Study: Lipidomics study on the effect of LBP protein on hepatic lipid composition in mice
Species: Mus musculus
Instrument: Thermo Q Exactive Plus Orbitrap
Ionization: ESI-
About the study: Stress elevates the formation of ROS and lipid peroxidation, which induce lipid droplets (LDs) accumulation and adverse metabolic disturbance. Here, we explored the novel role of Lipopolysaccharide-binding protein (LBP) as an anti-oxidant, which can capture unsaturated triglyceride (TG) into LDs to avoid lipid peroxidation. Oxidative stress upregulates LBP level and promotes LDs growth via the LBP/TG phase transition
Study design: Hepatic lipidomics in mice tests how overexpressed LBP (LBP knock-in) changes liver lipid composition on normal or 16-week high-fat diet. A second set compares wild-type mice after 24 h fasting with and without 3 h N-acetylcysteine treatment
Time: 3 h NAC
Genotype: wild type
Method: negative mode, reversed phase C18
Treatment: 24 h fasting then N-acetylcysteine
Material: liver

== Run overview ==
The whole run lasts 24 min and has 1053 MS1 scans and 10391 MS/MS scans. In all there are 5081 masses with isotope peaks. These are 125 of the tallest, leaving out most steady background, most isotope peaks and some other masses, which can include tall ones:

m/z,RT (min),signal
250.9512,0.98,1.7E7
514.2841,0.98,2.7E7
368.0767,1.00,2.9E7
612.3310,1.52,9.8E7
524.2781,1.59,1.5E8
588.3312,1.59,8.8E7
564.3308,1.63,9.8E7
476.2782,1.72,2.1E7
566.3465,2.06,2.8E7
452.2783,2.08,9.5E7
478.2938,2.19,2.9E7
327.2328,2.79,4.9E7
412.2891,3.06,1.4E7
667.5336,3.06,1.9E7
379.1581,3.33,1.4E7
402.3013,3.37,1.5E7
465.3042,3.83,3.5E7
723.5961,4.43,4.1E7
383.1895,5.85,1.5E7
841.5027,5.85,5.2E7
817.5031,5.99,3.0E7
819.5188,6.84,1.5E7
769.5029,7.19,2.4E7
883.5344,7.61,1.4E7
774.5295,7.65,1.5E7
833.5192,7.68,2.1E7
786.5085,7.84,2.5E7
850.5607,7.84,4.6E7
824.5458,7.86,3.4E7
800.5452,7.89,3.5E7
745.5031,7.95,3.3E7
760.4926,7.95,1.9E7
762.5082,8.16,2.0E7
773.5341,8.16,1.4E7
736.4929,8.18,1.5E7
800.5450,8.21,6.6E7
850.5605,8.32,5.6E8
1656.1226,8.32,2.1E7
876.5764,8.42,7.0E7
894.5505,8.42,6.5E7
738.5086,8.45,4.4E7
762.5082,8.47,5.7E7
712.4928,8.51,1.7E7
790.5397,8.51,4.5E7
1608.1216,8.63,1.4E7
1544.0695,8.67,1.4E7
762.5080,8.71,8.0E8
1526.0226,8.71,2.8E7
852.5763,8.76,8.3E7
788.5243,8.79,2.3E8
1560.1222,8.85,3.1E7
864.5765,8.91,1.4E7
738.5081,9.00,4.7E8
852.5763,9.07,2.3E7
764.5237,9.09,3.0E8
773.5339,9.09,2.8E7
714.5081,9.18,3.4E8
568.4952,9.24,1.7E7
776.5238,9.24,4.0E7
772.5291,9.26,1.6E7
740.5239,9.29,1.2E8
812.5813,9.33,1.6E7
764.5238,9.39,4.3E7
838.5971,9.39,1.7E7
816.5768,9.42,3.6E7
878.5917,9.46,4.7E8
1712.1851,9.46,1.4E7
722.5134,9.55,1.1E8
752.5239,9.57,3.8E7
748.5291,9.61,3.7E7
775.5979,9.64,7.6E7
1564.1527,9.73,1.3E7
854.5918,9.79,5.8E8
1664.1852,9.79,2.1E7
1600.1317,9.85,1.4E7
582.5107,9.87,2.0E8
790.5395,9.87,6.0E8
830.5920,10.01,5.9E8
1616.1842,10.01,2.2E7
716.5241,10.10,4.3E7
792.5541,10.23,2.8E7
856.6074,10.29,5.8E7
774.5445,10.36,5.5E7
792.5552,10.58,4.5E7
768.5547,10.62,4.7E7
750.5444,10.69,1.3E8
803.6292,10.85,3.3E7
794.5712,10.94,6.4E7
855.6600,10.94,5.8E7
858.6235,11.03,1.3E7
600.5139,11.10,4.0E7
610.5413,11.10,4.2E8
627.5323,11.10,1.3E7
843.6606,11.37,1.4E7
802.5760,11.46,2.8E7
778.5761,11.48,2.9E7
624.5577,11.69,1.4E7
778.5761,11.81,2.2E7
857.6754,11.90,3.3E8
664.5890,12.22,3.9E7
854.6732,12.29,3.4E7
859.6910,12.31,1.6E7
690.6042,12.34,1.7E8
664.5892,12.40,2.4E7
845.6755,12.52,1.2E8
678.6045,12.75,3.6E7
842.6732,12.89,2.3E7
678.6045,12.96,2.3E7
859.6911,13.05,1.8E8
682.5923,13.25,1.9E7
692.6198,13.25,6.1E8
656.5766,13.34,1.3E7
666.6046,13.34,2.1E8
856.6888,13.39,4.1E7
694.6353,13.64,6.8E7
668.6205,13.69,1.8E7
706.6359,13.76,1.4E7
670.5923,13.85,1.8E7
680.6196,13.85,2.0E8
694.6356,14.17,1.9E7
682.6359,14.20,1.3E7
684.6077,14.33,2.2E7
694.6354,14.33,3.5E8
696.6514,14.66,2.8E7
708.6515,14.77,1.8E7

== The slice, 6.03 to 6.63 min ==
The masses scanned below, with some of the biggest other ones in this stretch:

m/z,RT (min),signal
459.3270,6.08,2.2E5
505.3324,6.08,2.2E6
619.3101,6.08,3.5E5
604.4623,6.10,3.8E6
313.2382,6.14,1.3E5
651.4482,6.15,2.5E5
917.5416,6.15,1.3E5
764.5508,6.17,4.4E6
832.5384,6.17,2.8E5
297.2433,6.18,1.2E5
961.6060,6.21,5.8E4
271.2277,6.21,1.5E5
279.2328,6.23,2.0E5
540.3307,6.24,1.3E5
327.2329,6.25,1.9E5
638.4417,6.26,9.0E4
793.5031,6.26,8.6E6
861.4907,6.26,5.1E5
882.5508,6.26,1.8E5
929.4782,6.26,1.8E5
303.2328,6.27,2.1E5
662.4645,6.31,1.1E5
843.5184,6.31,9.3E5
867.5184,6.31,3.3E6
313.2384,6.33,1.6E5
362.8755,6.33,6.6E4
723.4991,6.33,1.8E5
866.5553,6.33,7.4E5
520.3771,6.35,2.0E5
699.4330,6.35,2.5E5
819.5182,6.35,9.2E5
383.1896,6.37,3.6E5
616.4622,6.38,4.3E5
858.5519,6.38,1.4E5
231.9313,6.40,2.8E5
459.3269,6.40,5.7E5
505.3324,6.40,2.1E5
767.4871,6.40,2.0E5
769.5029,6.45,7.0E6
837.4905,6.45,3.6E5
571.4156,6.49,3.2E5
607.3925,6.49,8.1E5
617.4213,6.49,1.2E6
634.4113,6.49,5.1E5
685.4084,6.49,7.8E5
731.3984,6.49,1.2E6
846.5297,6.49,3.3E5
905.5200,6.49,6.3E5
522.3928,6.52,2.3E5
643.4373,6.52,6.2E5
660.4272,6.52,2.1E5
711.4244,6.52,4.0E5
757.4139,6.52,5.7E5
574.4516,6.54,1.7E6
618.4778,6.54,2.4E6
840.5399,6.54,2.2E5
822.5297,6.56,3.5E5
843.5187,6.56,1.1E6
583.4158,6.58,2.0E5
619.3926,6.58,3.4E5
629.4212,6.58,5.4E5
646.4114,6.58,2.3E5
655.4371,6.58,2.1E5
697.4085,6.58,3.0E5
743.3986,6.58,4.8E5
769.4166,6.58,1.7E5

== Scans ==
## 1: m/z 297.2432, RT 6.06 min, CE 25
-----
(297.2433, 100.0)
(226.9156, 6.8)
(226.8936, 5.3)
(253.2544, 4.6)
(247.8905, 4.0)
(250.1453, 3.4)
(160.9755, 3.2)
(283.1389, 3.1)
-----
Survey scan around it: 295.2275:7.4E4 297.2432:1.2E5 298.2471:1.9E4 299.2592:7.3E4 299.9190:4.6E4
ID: Tentative composition C18H33O3-. This scan alone may not settle the call.

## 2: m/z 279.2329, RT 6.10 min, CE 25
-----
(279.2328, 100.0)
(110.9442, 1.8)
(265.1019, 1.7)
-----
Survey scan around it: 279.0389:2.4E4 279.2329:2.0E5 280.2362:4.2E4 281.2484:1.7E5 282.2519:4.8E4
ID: Tentative composition C18H31O2-. This scan alone may not settle the call.

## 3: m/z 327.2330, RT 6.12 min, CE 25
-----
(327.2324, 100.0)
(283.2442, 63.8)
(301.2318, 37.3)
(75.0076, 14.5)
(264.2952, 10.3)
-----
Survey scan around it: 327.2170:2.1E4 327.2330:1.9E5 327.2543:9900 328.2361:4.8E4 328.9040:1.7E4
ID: Tentative composition C22H31O2-. May be an in-source fragment.

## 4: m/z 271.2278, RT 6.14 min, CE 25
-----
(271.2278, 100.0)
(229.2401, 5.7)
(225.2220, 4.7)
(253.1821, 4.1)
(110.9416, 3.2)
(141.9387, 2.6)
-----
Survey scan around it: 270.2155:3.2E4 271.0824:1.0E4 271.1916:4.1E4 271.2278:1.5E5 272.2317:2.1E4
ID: Tentative composition C16H31O3-.

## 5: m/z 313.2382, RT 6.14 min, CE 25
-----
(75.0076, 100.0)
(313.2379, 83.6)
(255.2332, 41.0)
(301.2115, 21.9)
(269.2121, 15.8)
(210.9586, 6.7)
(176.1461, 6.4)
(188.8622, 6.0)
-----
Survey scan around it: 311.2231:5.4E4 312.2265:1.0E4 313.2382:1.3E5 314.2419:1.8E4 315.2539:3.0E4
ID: Ion C18H33O4-, likely [M-H]- of C18H34O4; structure open.

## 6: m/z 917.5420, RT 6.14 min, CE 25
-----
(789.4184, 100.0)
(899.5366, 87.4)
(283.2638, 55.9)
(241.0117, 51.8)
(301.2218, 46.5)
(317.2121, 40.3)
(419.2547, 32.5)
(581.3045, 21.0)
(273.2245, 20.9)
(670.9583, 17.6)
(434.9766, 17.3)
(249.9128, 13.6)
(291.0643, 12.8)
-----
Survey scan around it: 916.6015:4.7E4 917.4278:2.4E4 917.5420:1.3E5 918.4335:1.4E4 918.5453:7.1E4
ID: A weak lead: PI 36:4, C45H79O13P, [M+CH3COO]-. This scan alone may not settle the call.
Peak formulas, by exact mass: 241.0117 C6H10O8P-; 283.2638 C18H35O2-; 291.0643 C11H16O7P-; 317.2121 C20H29O3-; 789.4184 C39H66O14P-

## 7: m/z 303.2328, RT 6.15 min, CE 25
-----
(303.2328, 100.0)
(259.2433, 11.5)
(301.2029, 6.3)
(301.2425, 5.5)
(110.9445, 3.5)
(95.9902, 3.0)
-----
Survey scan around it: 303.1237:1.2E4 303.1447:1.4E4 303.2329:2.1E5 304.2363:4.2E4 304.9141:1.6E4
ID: Tentative composition C20H31O2-. May be an in-source fragment.

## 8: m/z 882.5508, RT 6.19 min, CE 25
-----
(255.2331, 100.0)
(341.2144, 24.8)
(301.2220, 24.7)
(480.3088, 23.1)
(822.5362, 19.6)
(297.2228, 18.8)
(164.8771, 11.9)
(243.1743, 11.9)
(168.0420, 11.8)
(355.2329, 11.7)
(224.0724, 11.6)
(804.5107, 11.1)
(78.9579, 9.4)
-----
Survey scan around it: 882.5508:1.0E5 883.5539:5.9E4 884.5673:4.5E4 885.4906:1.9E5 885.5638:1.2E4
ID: Ion C47H81NO12P-, likely [M+HCOO]- of C46H80NO10P; structure open.
Peak formulas, by exact mass: 168.0420 C8H8O4-•; 224.0724 C14H10NO2-; 243.1743 C17H23O-; 255.2331 C16H31O2-; 297.2228 C21H29O-; 341.2144 C25H27N-•; 355.2329 C16H35O8-; 480.3088 C23H47NO7P-

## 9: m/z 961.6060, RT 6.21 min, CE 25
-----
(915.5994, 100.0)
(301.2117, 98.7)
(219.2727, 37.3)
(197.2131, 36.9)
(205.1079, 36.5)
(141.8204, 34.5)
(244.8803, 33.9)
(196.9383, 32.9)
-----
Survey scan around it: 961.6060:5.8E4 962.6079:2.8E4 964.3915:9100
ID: Tentative composition C57H85O12-. Another ion of the same compound would help confirm this. Much of the strong signal is not assigned to this ion.

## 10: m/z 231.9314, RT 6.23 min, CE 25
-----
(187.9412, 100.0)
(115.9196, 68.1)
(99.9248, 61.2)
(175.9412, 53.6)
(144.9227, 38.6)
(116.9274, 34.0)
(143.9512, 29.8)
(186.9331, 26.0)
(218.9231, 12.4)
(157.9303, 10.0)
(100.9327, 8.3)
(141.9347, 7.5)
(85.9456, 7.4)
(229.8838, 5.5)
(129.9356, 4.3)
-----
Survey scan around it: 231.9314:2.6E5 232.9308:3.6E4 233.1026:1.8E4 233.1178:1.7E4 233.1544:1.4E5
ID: Reads as inorganic or metal-containing ion.

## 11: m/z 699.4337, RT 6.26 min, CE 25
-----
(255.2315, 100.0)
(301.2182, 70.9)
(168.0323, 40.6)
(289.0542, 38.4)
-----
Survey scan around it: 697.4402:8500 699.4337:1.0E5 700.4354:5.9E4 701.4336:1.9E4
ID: Tentative composition C37H63O12-. This scan alone may not settle the call.

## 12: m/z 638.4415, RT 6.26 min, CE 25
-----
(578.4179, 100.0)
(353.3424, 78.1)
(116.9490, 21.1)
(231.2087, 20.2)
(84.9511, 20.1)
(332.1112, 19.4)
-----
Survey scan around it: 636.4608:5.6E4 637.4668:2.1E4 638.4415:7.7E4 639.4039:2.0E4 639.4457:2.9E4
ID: Fragments are those of a lysophosphatidylcholine. Mass fits LPC 23:0, C31H64NO7P, as [M+HCOO]-. Branching and the place of the chain on the backbone are not determined.
Peak formulas, by exact mass: 332.1112 C10H23NO9P-; 353.3424 C23H45O2-; 578.4179 C30H61NO7P- (C2H4O2 lost)

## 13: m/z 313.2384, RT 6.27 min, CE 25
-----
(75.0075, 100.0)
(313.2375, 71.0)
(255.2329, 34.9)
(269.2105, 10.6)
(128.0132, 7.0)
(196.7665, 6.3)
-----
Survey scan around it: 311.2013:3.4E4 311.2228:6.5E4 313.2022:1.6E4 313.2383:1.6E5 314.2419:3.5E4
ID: Ion C18H33O4-, likely [M-H]- of C18H34O4; structure open.

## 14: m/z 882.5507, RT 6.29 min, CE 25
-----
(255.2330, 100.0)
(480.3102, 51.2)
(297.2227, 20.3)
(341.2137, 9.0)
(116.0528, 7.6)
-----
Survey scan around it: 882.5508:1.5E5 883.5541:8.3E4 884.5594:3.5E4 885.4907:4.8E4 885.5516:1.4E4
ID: Tentative composition C47H81NO12P-. This scan alone may not settle the call.
Peak formulas, by exact mass: 255.2330 C16H31O2-; 297.2227 C21H29O-

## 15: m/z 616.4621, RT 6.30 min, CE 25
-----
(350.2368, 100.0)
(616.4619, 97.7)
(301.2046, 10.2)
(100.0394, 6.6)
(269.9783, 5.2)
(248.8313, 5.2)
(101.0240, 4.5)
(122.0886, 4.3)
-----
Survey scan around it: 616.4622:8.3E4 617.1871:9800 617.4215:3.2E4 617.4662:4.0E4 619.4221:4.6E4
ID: Candidate ion formulas, none certain: C34H66NO6S-, score 0.15. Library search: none.

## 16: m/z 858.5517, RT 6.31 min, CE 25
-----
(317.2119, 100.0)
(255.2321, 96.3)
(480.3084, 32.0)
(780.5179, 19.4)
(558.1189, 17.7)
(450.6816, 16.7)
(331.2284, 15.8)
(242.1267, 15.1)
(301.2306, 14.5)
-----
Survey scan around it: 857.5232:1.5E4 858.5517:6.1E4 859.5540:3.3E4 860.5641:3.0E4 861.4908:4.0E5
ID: A weak lead: PC 36:4;O2, C44H80NO10P, [M+HCOO]-.
Peak formulas, by exact mass: 255.2321 C16H31O2-; 317.2119 C20H29O3-; 331.2284 C21H31O3-; 480.3084 C23H47NO7P-; 780.5179 C43H75NO9P- (C2H6O3 lost)

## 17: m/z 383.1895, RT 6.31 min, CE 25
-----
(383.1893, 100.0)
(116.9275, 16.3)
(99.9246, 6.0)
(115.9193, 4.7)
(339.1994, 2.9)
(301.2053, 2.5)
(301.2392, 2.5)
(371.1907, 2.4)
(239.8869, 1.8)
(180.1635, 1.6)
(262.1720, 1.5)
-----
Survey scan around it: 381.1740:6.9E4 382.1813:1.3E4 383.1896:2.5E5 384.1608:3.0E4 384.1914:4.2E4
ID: Reads as iron adduct ion (FeC16H38NO3Cl-).

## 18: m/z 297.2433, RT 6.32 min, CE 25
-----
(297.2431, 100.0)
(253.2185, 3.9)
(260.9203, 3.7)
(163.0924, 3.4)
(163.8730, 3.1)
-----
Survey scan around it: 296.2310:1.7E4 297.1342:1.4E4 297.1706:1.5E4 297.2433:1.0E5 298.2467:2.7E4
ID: Ion formula C18H33O3-; adduct and structure open. This scan alone may not settle the call.

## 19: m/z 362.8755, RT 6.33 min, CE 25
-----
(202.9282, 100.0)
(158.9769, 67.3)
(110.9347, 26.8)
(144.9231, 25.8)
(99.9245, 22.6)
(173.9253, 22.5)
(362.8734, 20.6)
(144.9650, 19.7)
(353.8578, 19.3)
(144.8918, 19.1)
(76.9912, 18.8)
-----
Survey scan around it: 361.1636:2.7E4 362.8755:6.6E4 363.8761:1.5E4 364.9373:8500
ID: Reads as inorganic or metal-containing ion.

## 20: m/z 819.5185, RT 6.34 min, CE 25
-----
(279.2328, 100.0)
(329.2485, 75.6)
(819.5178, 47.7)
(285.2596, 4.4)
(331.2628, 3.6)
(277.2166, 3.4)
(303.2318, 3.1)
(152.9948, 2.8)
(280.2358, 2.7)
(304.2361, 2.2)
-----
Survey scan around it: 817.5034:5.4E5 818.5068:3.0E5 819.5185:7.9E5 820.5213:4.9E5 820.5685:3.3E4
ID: phosphatidylglycerol (or its isomer BMP); PG 18:2_22:5; C46H77O10P; [M-H]-. Chain lengths come from the fragments; sn-positions and double-bond positions are open.
Peak formulas, by exact mass: 279.2328 C18H31O2-; 329.2485 C22H33O2-; 819.5178 precursor

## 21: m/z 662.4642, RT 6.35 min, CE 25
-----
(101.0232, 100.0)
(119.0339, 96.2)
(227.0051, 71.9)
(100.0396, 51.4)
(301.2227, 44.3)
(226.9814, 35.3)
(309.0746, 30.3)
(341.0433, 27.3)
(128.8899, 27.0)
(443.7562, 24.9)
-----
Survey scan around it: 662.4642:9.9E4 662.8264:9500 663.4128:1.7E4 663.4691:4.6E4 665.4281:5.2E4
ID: Tentative composition C38H64NO8-. This scan alone may not settle the call.

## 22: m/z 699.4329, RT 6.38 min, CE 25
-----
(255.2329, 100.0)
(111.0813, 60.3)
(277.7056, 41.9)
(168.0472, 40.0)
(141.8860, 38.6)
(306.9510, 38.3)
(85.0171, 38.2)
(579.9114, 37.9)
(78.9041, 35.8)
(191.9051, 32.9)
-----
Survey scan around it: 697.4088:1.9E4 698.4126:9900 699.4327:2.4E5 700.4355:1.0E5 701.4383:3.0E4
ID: Tentative composition C37H63O12-. Much of the strong signal is not assigned to this ion.

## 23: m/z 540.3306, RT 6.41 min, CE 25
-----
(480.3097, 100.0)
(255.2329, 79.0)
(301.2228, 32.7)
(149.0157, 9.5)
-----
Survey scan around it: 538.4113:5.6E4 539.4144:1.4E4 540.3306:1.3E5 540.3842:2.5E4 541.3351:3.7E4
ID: Probably LPC 16:0, C24H50NO7P, as [M+HCOO]-.
Peak formulas, by exact mass: 255.2329 C16H31O2-; 480.3097 C23H47NO7P- (C2H4O2 lost)

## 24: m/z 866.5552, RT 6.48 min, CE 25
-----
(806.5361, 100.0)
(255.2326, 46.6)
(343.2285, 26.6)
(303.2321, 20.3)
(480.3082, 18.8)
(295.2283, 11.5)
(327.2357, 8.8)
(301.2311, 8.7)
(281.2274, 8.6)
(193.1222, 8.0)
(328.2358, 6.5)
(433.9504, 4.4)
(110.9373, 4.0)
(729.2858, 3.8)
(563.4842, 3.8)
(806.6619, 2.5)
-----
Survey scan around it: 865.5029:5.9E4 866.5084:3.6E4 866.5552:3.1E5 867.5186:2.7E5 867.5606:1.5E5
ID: Ion formula C47H81NO11P-; adduct and structure open. Class: Glycerophospholipids.
Peak formulas, by exact mass: 255.2326 C16H31O2-; 281.2274 C21H29-; 295.2283 C18H31O3-; 303.2321 C20H31O2-; 343.2285 C22H31O3-; 480.3082 C23H47NO7P-

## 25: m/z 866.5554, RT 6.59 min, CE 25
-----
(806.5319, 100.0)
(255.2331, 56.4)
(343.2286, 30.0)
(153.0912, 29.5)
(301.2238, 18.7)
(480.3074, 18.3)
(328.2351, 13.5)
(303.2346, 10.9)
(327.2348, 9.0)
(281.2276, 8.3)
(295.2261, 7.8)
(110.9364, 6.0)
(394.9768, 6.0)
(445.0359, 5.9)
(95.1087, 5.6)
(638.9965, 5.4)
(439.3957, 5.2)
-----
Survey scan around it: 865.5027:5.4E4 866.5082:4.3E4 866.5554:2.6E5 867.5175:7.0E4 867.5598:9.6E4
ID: Lipid PC 38:6;O (C46H80NO9P, [M+HCOO]-); chains and positions are not fixed.
Peak formulas, by exact mass: 153.0912 C9H13O2-; 255.2331 C16H31O2-; 281.2276 C21H29-; 343.2286 C22H31O3-; 480.3074 C27H44O7-•; 806.5319 C45H77NO9P- (C2H4O2 lost)

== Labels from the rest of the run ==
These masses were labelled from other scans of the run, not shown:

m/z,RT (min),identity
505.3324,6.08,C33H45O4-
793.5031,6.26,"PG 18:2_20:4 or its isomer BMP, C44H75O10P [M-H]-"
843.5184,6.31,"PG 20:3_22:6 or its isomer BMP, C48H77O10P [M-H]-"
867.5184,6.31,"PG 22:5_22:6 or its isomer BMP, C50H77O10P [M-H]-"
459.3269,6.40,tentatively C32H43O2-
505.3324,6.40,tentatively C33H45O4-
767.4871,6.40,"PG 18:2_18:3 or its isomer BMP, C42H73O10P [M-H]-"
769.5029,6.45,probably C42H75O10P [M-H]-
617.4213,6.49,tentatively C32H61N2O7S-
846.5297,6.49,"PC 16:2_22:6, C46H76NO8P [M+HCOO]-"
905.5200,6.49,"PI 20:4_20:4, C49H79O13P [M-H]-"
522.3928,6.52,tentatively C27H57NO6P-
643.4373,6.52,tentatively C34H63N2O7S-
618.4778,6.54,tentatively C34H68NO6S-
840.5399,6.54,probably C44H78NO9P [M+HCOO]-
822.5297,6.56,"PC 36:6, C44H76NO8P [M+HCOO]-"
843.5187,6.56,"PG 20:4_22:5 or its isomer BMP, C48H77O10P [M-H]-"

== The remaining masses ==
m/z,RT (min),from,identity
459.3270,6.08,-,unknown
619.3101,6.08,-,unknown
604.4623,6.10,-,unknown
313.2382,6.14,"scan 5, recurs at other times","probably C18H34O4 [M-H]- (perhaps background, or a peak's tail)"
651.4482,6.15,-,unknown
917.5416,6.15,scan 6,"tentatively PI 36:4, C45H79O13P [M+CH3COO]-"
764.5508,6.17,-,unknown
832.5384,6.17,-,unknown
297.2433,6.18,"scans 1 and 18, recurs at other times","tentatively C18H33O3- (perhaps background, or a peak's tail)"
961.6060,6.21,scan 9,tentatively C57H85O12- (the spectrum may be mixed)
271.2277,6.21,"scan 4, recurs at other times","tentatively C16H31O3- (perhaps background, or a peak's tail)"
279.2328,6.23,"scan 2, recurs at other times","tentatively C18H31O2- (perhaps background, or a peak's tail)"
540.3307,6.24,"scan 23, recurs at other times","likely LPC 16:0, C24H50NO7P [M+HCOO]- (perhaps background, or a peak's tail)"
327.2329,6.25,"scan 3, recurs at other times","tentatively C22H31O2- (perhaps background, or a peak's tail)"
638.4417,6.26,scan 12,"LPC 23:0, C31H64NO7P [M+HCOO]-"
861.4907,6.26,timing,probably [M-H+HCOONa]- of the molecule that gives 793.5031 (PG 18:2_20:4 or its isomer BMP)
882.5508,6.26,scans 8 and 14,probably C46H80NO10P [M+HCOO]-
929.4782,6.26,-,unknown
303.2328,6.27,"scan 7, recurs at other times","tentatively C20H31O2- (perhaps background, or a peak's tail)"
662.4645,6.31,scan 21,tentatively C38H64NO8-
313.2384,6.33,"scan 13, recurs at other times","probably C18H34O4 [M-H]- (perhaps background, or a peak's tail)"
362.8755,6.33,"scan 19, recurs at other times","probably an inorganic or metal-containing ion (perhaps background, or a peak's tail)"
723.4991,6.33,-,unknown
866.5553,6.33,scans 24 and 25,"PC 38:6;O, C46H80NO9P [M+HCOO]-"
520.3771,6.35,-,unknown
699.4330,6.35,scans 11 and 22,tentatively C37H63O12-
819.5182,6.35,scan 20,"PG 18:2_22:5 or its isomer BMP, C46H77O10P [M-H]-"
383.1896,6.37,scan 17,probably an iron adduct ion
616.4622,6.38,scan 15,unknown
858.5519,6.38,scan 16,"tentatively PC 36:4;O2, C44H80NO10P [M+HCOO]-"
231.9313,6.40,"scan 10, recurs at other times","probably an inorganic or metal-containing ion (perhaps background, or a peak's tail)"
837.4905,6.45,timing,probably [M-H+HCOONa]- of the molecule that gives 769.5029 (C42H75O10P)
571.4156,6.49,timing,probably [M-H]- of the molecule that gives 617.4213 (tentatively C31H60N2O5S)
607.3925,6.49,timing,probably [M+Cl]- of the molecule that gives 617.4213 (tentatively C31H60N2O5S)
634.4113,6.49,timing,probably [M+NO3]- of the molecule that gives 617.4213 (tentatively C31H60N2O5S)
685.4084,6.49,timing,probably [M+HCOO+HCOONa]- of the molecule that gives 617.4213 (tentatively C31H60N2O5S)
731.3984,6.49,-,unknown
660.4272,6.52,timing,probably [M+NO3]- of the molecule that gives 643.4373 (tentatively C33H62N2O5S)
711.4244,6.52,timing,probably [M+HCOO+HCOONa]- of the molecule that gives 643.4373 (tentatively C33H62N2O5S)
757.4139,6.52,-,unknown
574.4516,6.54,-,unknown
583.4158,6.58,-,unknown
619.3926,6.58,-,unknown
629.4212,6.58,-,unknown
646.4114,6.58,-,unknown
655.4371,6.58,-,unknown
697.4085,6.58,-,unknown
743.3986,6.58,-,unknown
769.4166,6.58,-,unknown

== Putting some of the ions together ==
- At 6.26 min, 2 masses probably come from one molecule, PG 18:2_20:4 or its isomer BMP (C44H75O10P): 793.5031 [M-H]- and 861.4907 [M-H+HCOONa]-.
- At 6.45 min, 2 masses probably come from one molecule, C42H75O10P: 769.5029 [M-H]- and 837.4905 [M-H+HCOONa]-.
- At 6.49 min, 5 masses probably come from one molecule, C31H60N2O5S: 617.4213 [M+HCOO]-, 571.4156 [M-H]-, 607.3925 [M+Cl]-, 634.4113 [M+NO3]- and 685.4084 [M+HCOO+HCOONa]-.
- At 6.52 min, 3 masses probably come from one molecule, C33H62N2O5S: 643.4373 [M+HCOO]-, 660.4272 [M+NO3]- and 711.4244 [M+HCOO+HCOONa]-.